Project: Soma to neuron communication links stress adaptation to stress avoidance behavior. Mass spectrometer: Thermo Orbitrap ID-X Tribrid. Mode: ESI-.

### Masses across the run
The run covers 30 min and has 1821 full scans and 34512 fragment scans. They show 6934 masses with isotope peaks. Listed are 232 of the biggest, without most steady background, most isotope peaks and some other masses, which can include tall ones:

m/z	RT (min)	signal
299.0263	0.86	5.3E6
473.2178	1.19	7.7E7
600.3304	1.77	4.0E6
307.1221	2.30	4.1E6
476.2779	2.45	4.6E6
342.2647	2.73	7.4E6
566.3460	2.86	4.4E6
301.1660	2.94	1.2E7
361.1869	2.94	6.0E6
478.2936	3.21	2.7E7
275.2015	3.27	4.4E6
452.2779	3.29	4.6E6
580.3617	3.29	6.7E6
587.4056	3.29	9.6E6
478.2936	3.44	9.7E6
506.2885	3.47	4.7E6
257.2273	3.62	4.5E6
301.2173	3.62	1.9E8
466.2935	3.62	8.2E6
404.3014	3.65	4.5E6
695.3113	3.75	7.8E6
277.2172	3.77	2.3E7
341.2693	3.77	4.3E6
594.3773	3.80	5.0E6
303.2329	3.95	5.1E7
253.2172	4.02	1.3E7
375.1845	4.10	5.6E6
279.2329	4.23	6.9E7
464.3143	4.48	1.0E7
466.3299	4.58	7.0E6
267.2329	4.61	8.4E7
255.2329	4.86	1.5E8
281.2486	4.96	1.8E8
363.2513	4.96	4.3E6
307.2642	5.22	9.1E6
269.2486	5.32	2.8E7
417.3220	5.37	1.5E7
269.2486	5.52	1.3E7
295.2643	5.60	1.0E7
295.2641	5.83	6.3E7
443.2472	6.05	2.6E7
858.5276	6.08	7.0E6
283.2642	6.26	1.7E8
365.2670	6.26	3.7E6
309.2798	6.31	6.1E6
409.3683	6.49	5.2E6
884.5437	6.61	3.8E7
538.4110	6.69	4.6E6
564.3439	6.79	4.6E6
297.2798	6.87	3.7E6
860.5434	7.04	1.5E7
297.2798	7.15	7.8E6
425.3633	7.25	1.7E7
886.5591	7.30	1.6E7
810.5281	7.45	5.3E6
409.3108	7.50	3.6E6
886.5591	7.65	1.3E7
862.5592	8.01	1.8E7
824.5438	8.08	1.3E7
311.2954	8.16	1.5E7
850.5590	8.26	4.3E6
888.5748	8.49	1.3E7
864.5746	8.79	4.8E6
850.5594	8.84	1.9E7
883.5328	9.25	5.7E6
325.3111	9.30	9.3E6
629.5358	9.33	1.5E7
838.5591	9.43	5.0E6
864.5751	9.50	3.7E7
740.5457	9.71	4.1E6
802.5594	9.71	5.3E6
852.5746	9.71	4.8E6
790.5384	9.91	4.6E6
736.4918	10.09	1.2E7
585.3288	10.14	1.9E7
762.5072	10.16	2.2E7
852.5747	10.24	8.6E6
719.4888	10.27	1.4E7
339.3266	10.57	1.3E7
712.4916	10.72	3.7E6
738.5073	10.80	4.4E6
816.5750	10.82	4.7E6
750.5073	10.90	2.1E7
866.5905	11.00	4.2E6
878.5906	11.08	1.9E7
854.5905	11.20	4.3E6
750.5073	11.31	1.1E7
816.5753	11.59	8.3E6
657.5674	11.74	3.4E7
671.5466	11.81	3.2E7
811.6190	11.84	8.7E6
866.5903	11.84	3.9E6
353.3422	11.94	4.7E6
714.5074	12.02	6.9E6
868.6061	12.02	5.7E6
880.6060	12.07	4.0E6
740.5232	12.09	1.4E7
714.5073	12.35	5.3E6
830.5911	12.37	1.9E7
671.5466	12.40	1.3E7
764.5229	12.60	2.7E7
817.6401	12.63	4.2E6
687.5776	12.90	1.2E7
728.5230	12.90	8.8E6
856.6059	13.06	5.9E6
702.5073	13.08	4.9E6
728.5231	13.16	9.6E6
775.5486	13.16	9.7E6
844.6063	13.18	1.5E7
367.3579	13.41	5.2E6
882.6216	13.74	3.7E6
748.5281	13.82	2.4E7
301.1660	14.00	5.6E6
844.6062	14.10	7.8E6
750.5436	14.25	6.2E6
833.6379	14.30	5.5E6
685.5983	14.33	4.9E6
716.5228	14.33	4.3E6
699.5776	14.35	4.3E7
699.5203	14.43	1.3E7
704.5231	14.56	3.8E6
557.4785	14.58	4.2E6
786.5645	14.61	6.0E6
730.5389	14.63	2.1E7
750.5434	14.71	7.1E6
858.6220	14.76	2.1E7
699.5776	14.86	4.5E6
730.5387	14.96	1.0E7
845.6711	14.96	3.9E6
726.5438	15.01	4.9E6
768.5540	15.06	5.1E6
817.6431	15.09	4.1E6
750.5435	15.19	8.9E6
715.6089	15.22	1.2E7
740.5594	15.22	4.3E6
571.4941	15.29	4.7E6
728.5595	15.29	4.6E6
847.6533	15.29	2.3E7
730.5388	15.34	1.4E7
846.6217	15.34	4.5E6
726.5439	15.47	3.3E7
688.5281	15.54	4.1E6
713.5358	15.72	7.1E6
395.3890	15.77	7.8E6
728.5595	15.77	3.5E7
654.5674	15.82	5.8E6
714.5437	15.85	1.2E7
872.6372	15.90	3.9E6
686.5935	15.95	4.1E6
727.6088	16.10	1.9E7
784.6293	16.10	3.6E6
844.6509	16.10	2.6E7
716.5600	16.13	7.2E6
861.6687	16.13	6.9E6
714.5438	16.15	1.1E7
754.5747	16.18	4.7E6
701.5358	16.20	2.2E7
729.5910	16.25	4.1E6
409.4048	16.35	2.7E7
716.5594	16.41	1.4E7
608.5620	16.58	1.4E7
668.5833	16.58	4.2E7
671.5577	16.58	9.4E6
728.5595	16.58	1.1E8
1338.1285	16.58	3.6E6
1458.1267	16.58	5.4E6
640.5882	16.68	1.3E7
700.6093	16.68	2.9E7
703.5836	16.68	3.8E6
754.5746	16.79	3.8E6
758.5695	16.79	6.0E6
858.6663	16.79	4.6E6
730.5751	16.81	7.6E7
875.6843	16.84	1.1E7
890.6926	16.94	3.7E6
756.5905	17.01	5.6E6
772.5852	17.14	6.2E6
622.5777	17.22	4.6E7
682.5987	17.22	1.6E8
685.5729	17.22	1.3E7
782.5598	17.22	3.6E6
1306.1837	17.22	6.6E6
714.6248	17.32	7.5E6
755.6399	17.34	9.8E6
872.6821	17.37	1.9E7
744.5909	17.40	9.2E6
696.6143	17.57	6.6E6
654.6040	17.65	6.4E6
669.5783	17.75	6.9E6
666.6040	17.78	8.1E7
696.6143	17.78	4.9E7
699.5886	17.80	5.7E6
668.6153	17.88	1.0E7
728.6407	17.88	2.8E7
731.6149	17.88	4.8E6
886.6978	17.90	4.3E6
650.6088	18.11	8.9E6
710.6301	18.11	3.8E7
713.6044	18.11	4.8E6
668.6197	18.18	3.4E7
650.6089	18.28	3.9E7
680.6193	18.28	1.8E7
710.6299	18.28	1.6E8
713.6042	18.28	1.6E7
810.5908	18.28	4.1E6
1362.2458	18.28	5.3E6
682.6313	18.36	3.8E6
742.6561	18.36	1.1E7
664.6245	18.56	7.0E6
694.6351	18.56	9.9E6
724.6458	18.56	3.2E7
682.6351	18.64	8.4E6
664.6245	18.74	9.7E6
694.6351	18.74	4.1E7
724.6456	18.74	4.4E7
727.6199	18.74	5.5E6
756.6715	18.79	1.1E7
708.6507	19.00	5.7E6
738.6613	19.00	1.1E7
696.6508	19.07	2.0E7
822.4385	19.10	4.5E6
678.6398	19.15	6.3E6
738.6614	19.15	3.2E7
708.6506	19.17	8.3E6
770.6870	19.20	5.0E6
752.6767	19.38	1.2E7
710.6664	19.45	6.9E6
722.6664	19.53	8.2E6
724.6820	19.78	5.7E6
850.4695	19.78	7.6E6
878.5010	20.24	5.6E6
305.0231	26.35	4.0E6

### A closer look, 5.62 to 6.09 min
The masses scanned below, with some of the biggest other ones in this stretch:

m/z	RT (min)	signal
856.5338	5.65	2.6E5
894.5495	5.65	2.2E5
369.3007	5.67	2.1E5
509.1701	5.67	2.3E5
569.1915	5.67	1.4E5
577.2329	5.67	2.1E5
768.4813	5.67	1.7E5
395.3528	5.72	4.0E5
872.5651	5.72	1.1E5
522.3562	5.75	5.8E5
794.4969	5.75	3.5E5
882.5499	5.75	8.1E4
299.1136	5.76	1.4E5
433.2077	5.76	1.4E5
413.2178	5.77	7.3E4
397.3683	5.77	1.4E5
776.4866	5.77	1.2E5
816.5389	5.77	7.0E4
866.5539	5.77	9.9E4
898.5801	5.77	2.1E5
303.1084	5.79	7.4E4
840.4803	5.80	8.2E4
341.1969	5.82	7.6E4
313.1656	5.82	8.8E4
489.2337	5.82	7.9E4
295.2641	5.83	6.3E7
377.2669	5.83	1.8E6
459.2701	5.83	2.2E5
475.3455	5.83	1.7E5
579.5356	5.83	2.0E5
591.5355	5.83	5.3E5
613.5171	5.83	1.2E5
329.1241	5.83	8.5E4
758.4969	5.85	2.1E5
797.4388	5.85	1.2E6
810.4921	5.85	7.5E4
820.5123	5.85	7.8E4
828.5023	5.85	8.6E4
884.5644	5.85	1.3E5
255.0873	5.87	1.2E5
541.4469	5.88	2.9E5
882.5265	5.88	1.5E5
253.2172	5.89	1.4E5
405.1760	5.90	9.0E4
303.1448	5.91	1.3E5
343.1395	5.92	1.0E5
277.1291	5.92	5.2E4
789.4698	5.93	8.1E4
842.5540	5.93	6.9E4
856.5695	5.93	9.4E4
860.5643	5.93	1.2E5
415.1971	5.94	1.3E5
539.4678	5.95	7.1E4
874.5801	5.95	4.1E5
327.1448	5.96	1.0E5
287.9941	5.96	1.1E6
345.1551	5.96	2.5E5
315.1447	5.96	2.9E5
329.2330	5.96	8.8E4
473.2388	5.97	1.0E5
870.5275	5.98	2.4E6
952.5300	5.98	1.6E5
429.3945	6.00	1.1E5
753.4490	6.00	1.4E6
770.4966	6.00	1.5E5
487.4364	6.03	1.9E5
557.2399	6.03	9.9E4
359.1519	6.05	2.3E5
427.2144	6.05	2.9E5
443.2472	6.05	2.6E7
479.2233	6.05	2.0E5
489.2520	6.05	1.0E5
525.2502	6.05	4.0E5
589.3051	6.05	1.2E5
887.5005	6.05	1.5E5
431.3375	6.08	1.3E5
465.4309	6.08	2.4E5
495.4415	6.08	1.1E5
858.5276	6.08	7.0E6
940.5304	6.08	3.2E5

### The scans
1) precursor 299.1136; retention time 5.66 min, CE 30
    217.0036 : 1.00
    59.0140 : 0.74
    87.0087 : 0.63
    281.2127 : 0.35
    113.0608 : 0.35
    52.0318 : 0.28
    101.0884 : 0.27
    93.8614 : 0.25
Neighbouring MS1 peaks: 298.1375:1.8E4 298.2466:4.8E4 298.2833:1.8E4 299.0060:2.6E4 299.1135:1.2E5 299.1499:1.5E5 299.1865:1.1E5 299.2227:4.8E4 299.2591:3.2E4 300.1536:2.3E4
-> Tentative composition C14H19O7-. A better scan would help confirm this. Estimated probability 0.83. The spectrum may be mixed.
Peak formulas, by exact mass: 113.0608: C6H9O2-; 87.0087: C3H3O3-; 59.0140: C2H3O2-

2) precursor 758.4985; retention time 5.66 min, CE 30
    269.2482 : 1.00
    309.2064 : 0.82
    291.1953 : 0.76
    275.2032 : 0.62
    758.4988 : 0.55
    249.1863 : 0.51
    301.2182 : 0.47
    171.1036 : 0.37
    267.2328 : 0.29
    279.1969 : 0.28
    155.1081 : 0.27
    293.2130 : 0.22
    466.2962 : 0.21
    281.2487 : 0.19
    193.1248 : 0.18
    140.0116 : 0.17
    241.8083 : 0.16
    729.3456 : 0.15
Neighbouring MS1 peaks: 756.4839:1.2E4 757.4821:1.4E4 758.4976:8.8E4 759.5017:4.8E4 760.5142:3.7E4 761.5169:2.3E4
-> Tentative composition C40H73NO10P-. Estimated probability 0.77.
Peak formulas, by exact mass: 758.4988: precursor; 309.2064: C18H29O4-; 301.2182: C20H29O2-; 293.2130: C18H29O3-; 281.2487: C18H33O2-; 279.1969: C17H27O3-; 269.2482: C17H33O2-; 267.2328: C17H31O2-; 249.1863: C16H25O2-; 171.1036: C9H15O3-; 155.1081: C9H15O2-; 140.0116: C2H7NO4P-

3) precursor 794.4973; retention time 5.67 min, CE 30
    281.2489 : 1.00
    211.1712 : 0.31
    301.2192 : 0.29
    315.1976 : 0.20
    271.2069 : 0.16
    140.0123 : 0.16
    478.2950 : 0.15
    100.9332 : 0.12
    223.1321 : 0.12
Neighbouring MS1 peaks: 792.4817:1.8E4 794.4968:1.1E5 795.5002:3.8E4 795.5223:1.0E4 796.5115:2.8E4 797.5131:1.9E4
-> C43H73NO10P-; most likely C43H74NO10P as [M-H]-. No structure assigned. Estimated probability 0.91. Class: Glycerophospholipids.
Peak formulas, by exact mass: 478.2950: C23H45NO7P-; 281.2489: C18H33O2-; 271.2069: C19H27O-; 211.1712: C13H23O2-; 140.0123: C2H7NO4P-
Possible structures for C43H74NO10P [M-H]- (probability): CCCCCCCCC=CCCCCCCCC(=O)OCC(COP(=O)(O)OCCN)OC(=O)CCCC=CCC1C=CC(=O)C1C=CC(O)CCCCC (18%); CCCCCCCCC=CCCCCCCCC(=O)OC(COC(=O)CCCC=CCC1C=CC(=O)C1C=CC(O)CCCCC)COP(=O)(O)OCCN (5%); other (77%)

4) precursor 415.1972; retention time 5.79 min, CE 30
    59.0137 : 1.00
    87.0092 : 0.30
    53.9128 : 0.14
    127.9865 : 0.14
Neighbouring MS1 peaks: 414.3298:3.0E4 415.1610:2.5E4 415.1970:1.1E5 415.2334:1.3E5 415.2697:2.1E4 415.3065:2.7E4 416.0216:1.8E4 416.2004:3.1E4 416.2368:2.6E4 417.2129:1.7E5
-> The ion is C20H31O9-. A better scan would help confirm this. Estimated probability 0.94. The spectrum may be mixed.
Peak formulas, by exact mass: 87.0092: C3H3O3-; 59.0137: C2H3O2-

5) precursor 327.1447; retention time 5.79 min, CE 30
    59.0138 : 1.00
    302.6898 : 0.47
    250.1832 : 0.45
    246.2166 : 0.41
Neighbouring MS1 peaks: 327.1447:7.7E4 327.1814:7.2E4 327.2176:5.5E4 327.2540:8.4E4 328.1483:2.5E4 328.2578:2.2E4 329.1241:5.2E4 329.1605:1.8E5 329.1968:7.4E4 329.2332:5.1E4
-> Tentative composition C16H23O7-. A better scan would help confirm this. The spectrum may be mixed.

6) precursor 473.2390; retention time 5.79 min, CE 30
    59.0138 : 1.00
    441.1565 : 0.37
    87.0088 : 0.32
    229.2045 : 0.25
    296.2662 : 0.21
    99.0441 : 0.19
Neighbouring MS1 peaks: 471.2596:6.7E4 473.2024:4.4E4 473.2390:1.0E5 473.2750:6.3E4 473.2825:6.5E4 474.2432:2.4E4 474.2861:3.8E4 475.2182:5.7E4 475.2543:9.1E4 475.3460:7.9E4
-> Tentative composition C23H37O10-. A better scan would help confirm this. Estimated probability 0.71. The spectrum may be mixed.
Peak formulas, by exact mass: 87.0088: C3H3O3-; 59.0138: C2H3O2-

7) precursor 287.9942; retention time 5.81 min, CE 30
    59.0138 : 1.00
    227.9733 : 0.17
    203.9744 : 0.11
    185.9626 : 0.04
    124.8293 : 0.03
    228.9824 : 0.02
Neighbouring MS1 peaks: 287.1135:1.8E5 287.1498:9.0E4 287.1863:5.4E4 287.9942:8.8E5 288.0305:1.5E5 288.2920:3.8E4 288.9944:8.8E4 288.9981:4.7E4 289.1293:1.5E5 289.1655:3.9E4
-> Neutral losses: C2H4O2 to 227.9733. Ranked ion formulas (unconfirmed): C8H8N3O5P2-, score 0.69. The first would be C8H9N3O5P2 as [M-H]-. Assuming C8H8N3O5P2-: fragments: 227.9733 C6H4N3O3P2-, 59.0138 C2H3O2-.

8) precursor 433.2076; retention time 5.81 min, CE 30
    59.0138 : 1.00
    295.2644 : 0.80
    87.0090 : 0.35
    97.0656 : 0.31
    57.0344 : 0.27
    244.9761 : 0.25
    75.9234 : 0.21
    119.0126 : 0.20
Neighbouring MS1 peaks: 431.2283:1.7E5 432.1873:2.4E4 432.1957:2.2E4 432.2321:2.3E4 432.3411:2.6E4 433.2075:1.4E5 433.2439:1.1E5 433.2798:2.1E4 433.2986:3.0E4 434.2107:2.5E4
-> Tentative composition C20H33O10-. A better scan would help confirm this. Estimated probability 0.89. The spectrum may be mixed.
Peak formulas, by exact mass: 97.0656: C6H9O-; 87.0090: C3H3O3-; 59.0138: C2H3O2-; 57.0344: C3H5O-

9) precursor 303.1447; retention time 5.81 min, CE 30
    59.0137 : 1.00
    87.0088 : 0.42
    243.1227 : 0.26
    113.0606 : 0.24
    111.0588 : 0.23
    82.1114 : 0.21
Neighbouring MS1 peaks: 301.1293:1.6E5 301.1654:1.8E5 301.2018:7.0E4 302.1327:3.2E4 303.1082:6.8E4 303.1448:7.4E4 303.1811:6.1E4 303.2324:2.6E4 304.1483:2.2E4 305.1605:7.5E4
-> Tentative composition C14H23O7-. Estimated probability 0.57. The spectrum may be mixed.
Peak formulas, by exact mass: 113.0606: C6H9O2-; 87.0088: C3H3O3-; 59.0137: C2H3O2-

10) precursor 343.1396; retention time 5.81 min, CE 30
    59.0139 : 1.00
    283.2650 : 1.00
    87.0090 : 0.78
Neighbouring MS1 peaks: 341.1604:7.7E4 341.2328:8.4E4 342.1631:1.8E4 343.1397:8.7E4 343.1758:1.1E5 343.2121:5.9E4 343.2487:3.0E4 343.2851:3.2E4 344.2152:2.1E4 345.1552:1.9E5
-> Tentative composition C16H23O8-. A better scan would help confirm this. Estimated probability 0.69. The spectrum may be mixed.
Peak formulas, by exact mass: 87.0090: C3H3O3-; 59.0139: C2H3O2-

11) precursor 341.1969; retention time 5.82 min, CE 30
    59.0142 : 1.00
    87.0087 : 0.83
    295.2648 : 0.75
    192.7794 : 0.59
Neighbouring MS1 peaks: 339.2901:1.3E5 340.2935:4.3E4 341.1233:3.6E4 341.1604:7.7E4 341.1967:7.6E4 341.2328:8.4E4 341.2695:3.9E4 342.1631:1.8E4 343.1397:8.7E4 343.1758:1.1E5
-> Tentative composition C18H29O6-. Estimated probability 0.85. The spectrum may be mixed.
Peak formulas, by exact mass: 87.0087: C3H3O3-; 59.0142: C2H3O2-

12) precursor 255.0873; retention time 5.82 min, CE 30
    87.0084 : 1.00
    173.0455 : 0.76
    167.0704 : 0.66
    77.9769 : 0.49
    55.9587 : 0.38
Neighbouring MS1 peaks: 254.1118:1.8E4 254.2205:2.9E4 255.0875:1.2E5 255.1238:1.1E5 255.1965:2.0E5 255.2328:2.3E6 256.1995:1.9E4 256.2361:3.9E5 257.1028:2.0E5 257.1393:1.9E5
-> Tentative composition C12H15O6-. Estimated probability 0.89. The spectrum may be mixed.
Peak formulas, by exact mass: 173.0455: C7H9O5-; 87.0084: C3H3O3-

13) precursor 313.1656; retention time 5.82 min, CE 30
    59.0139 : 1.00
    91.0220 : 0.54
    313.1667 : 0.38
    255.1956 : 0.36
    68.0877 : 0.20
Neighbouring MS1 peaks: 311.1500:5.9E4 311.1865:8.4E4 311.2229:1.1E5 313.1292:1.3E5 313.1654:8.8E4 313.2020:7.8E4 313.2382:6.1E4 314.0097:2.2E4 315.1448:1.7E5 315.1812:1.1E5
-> Tentative composition C16H25O6-. A better scan would help confirm this. The spectrum may be mixed.

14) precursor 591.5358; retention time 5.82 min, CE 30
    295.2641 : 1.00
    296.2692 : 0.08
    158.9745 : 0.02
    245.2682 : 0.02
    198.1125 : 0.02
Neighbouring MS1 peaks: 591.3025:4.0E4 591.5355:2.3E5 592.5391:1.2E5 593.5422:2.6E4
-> The ion is C38H71O4-. Estimated probability 0.93.
Peak formulas, by exact mass: 295.2641: C19H35O2-

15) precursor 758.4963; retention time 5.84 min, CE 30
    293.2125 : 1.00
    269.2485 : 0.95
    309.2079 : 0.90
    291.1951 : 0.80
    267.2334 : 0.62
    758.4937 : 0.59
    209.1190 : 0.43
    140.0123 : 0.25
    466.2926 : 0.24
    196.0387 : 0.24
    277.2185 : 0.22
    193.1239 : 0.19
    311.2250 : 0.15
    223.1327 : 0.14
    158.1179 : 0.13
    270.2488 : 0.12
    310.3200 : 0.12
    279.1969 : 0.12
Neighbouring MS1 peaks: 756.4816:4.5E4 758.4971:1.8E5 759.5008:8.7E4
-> Tentative composition C40H73NO10P-. Estimated probability 0.88.
Peak formulas, by exact mass: 758.4937: precursor; 466.2926: C22H45NO7P-; 311.2250: C21H29NO-•; 309.2079: C18H29O4-; 293.2125: C18H29O3-; 279.1969: C17H27O3-; 269.2485: C17H33O2-; 267.2334: C17H31O2-; 209.1190: C12H17O3-; 196.0387: C5H11NO5P-; 193.1239: C12H17O2-; 158.1179: C8H16NO2-; 140.0123: C2H7NO4P-

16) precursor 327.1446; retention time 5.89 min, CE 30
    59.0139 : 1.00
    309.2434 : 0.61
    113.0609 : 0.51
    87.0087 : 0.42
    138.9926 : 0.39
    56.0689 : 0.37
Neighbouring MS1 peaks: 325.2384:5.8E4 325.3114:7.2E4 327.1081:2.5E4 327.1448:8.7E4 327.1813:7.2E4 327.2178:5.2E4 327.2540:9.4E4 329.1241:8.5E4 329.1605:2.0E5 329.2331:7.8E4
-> Tentative composition C16H23O7-. Estimated probability 0.78. The spectrum may be mixed.
Peak formulas, by exact mass: 113.0609: C6H9O2-; 87.0087: C3H3O3-; 59.0139: C2H3O2-

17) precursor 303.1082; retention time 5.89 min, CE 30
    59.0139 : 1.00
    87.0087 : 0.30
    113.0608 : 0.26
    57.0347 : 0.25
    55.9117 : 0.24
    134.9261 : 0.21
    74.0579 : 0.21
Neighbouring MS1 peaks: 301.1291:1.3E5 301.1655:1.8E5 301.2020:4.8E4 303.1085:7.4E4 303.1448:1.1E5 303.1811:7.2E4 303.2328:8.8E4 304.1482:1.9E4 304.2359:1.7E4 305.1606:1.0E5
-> Tentative composition C13H19O8-. Estimated probability 0.84. The spectrum may be mixed.
Peak formulas, by exact mass: 113.0608: C6H9O2-; 87.0087: C3H3O3-; 59.0139: C2H3O2-; 57.0347: C3H5O-

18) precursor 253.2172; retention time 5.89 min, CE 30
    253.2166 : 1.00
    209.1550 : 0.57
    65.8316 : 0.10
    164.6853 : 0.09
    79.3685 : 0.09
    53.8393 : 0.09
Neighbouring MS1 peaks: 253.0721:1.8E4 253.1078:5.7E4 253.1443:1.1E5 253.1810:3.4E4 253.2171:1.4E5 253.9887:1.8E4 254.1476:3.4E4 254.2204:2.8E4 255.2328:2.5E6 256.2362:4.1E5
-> The ion is C16H29O2-. A better scan would help confirm this. Estimated probability 0.98. The spectrum may be mixed.
Peak formulas, by exact mass: 253.2166: precursor; 209.1550: C13H21O2-

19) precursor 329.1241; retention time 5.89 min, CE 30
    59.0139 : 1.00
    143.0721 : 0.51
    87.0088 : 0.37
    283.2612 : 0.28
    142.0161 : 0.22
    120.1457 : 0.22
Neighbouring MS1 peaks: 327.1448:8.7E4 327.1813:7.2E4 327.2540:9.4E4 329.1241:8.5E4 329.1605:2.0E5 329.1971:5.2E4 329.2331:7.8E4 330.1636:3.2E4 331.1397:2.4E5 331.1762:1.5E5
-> Tentative composition C15H21O8-. A better scan would help confirm this. Estimated probability 0.89. The spectrum may be mixed.
Peak formulas, by exact mass: 143.0721: C7H11O3-; 87.0088: C3H3O3-; 59.0139: C2H3O2-

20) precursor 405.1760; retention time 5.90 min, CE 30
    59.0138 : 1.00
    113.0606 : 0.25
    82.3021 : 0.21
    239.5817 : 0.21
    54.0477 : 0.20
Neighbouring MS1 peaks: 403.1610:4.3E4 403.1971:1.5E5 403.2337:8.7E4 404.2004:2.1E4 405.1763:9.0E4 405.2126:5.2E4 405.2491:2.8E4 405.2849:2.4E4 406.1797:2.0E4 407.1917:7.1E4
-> Tentative composition C18H29O10-. Estimated probability 0.85. The spectrum may be mixed.
Peak formulas, by exact mass: 113.0606: C6H9O2-; 59.0138: C2H3O2-

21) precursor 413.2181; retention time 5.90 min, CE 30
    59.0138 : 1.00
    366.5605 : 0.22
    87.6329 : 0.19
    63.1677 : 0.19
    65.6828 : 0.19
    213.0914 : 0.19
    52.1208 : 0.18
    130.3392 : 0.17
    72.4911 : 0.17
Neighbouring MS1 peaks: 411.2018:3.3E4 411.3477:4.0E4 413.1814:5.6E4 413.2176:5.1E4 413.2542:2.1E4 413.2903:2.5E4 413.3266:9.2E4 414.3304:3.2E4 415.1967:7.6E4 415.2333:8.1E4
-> Tentative composition C21H33O8-. A better scan would help confirm this. Much of the strong signal is not assigned to this ion. The spectrum may be mixed.

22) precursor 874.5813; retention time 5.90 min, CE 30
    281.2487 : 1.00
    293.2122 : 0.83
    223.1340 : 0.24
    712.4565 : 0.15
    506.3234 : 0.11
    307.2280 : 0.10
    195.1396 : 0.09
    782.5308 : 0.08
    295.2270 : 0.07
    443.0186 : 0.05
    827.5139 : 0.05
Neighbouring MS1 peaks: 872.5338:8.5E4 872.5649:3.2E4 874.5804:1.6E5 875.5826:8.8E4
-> Probably PC 36:3;O2, C44H82NO10P, as [M+CH3COO]-. Estimated probability 0.75.
Peak formulas, by exact mass: 712.4565: C38H67NO9P-; 506.3234: C29H46O7-•; 307.2280: C19H31O3-; 295.2270: C18H31O3-; 293.2122: C18H29O3-; 281.2487: C18H33O2-; 223.1340: C13H19O3-; 195.1396: C12H19O2-

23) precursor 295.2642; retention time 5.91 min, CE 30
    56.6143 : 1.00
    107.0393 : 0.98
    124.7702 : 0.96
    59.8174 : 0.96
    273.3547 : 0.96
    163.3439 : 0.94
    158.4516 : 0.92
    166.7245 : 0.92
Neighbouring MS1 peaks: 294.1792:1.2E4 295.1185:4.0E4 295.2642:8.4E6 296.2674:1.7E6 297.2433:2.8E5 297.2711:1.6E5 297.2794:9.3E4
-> Tentative composition C19H35O2-. A better scan would help confirm this. Much of the strong signal is not assigned to this ion.

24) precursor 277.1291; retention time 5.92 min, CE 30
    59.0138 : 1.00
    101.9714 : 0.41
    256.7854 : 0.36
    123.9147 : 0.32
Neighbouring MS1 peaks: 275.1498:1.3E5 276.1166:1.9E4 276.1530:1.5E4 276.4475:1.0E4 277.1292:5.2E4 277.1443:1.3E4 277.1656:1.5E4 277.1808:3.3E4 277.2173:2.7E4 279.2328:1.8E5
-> Tentative composition C12H21O7-. A better scan would help confirm this. The spectrum may be mixed.

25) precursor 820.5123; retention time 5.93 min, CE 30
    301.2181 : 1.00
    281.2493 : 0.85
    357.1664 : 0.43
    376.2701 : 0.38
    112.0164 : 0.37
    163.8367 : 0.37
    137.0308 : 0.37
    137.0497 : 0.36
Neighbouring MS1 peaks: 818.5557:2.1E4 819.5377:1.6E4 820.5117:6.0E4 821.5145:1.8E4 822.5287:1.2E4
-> A weak lead: PE 38:7, C43H72NO8P, [M+CH3COO]-. Estimated probability 0.54.
Peak formulas, by exact mass: 376.2701: C19H38NO6-; 301.2181: C20H29O2-; 281.2493: C18H33O2-; 112.0164: CH7NO3P-

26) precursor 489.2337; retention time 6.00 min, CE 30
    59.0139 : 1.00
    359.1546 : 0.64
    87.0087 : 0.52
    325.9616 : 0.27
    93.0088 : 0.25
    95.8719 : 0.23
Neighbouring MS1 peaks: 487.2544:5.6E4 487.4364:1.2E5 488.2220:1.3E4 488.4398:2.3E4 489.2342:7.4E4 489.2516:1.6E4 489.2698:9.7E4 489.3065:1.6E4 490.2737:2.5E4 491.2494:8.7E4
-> Tentative composition C23H37O11-. This ion alone may not settle the call. Estimated probability 0.77. The spectrum may be mixed.
Peak formulas, by exact mass: 87.0087: C3H3O3-; 59.0139: C2H3O2-

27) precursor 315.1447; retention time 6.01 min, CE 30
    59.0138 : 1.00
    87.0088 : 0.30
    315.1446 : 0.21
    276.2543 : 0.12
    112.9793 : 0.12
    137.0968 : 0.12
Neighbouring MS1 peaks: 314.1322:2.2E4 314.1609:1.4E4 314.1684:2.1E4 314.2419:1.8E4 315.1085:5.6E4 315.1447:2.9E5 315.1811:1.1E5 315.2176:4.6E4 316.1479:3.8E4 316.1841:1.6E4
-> Tentative composition C15H23O7-. Estimated probability 0.82.
Peak formulas, by exact mass: 315.1446: precursor; 137.0968: C9H13O-; 87.0088: C3H3O3-; 59.0138: C2H3O2-

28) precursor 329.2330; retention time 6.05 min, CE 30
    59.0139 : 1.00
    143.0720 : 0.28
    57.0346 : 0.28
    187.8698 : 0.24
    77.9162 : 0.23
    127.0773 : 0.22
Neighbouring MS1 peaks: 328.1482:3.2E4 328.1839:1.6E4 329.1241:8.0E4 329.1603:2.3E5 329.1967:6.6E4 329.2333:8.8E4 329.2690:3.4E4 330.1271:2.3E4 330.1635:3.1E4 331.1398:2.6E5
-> The ion is C18H33O5-. Estimated probability 0.98.
Peak formulas, by exact mass: 143.0720: C7H11O3-; 127.0773: C7H11O2-; 59.0139: C2H3O2-; 57.0346: C3H5O-

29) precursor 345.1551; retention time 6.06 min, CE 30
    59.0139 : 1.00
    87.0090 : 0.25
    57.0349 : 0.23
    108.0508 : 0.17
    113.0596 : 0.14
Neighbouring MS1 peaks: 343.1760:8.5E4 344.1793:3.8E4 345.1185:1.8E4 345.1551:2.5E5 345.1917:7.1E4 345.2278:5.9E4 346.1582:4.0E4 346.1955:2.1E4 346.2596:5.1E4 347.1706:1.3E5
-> The ion is C16H25O8-. Estimated probability 0.97.
Peak formulas, by exact mass: 87.0090: C3H3O3-; 59.0139: C2H3O2-; 57.0349: C3H5O-

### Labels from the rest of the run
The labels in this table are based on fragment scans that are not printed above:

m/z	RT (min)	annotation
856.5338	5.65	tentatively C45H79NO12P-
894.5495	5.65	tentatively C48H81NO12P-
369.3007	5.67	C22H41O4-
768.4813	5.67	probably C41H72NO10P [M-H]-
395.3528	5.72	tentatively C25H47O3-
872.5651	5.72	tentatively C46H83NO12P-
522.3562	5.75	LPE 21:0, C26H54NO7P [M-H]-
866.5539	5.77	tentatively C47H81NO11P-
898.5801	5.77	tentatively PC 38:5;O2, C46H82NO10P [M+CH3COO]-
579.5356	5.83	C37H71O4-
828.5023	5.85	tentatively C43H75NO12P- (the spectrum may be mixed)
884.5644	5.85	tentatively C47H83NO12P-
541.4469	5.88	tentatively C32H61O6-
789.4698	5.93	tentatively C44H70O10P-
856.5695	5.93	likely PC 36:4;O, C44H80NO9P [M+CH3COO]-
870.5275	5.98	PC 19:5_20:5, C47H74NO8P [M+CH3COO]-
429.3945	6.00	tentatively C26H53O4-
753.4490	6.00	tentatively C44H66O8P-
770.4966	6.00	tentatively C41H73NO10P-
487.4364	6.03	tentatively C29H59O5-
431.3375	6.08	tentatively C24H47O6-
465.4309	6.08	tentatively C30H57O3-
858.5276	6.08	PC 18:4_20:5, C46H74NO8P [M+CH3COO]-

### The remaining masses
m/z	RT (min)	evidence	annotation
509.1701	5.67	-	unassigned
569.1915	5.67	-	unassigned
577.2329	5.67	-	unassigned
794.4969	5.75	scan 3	probably C43H74NO10P [M-H]-
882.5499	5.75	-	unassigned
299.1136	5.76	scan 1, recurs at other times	tentatively C14H19O7- (the spectrum may be mixed) (perhaps background, or a peak's tail)
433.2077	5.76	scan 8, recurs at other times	tentatively C20H33O10- (the spectrum may be mixed) (perhaps background, or a peak's tail)
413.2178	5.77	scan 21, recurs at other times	tentatively C21H33O8- (the spectrum may be mixed) (perhaps background, or a peak's tail)
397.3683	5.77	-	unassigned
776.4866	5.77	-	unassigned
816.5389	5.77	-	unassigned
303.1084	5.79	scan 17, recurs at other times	tentatively C13H19O8- (the spectrum may be mixed) (perhaps background, or a peak's tail)
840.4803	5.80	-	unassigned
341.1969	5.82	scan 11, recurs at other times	tentatively C18H29O6- (the spectrum may be mixed) (perhaps background, or a peak's tail)
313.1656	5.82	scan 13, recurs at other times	tentatively C16H25O6- (the spectrum may be mixed) (perhaps background, or a peak's tail)
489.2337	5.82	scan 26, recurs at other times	tentatively C23H37O11- (the spectrum may be mixed) (perhaps background, or a peak's tail)
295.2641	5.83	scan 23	tentatively C19H35O2- (the spectrum may be mixed), which with 377.2669, 591.5355 and 613.5171 fits [M-H]- of C19H36O2
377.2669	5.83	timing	probably [M-H+CH3COONa]- of the molecule that gives 295.2641 (tentatively C19H36O2)
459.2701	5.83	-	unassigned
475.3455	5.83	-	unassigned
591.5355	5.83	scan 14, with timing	probably [2M-H]- of the molecule that gives 295.2641 (tentatively C19H36O2)
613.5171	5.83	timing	probably [2M+Na-2H]- of the molecule that gives 295.2641 (tentatively C19H36O2)
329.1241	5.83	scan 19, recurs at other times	tentatively C15H21O8- (the spectrum may be mixed) (perhaps background, or a peak's tail)
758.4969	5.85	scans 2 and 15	tentatively C40H73NO10P-
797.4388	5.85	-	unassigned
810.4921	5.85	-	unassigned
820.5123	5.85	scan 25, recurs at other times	tentatively PE 38:7, C43H72NO8P [M+CH3COO]- (perhaps background, or a peak's tail)
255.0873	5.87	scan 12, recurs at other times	tentatively C12H15O6- (the spectrum may be mixed) (perhaps background, or a peak's tail)
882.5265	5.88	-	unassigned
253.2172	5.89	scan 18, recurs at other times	probably C16H29O2- (the spectrum may be mixed) (perhaps background, or a peak's tail)
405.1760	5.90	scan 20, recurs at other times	tentatively C18H29O10- (the spectrum may be mixed) (perhaps background, or a peak's tail)
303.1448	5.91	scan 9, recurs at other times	tentatively C14H23O7- (the spectrum may be mixed) (perhaps background, or a peak's tail)
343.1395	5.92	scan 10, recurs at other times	tentatively C16H23O8- (the spectrum may be mixed) (perhaps background, or a peak's tail)
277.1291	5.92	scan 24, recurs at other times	tentatively C12H21O7- (the spectrum may be mixed) (perhaps background, or a peak's tail)
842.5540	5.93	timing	probably [M+HCOO]- of the molecule that gives 856.5695 (likely PC 36:4;O)
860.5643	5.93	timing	probably [M+HCOO]- of the molecule that gives 874.5801 (likely PC 36:3;O2)
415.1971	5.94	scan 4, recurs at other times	probably C20H31O9- (the spectrum may be mixed) (perhaps background, or a peak's tail)
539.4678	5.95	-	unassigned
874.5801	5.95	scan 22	likely PC 36:3;O2, C44H82NO10P [M+CH3COO]-
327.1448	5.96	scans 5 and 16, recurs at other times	tentatively C16H23O7- (the spectrum may be mixed) (perhaps background, or a peak's tail)
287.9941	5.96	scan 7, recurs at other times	unassigned (perhaps background, or a peak's tail)
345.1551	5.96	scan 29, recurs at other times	C16H25O8- (perhaps background, or a peak's tail)
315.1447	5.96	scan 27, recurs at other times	tentatively C15H23O7- (perhaps background, or a peak's tail)
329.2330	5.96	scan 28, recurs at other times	C18H33O5- (perhaps background, or a peak's tail)
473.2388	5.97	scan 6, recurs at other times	tentatively C23H37O10- (the spectrum may be mixed) (perhaps background, or a peak's tail)
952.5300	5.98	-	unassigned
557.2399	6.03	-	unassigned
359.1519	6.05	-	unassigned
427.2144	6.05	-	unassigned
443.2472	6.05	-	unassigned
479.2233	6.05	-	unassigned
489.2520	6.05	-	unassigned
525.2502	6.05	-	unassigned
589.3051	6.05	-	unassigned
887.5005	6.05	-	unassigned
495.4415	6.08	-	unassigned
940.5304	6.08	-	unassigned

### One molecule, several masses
- At 5.83 min, 4 masses probably come from one molecule, C19H36O2: 295.2641 [M-H]-, 377.2669 [M-H+CH3COONa]-, 591.5355 [2M-H]- and 613.5171 [2M+Na-2H]-.
- At 5.93 min, 2 masses probably come from one molecule, likely PC 36:4;O (C44H80NO9P): 856.5695 [M+CH3COO]- and 842.5540 [M+HCOO]-.
- At 5.95 min, 2 masses probably come from one molecule, likely PC 36:3;O2 (C44H82NO10P): 874.5801 [M+CH3COO]- and 860.5643 [M+HCOO]-.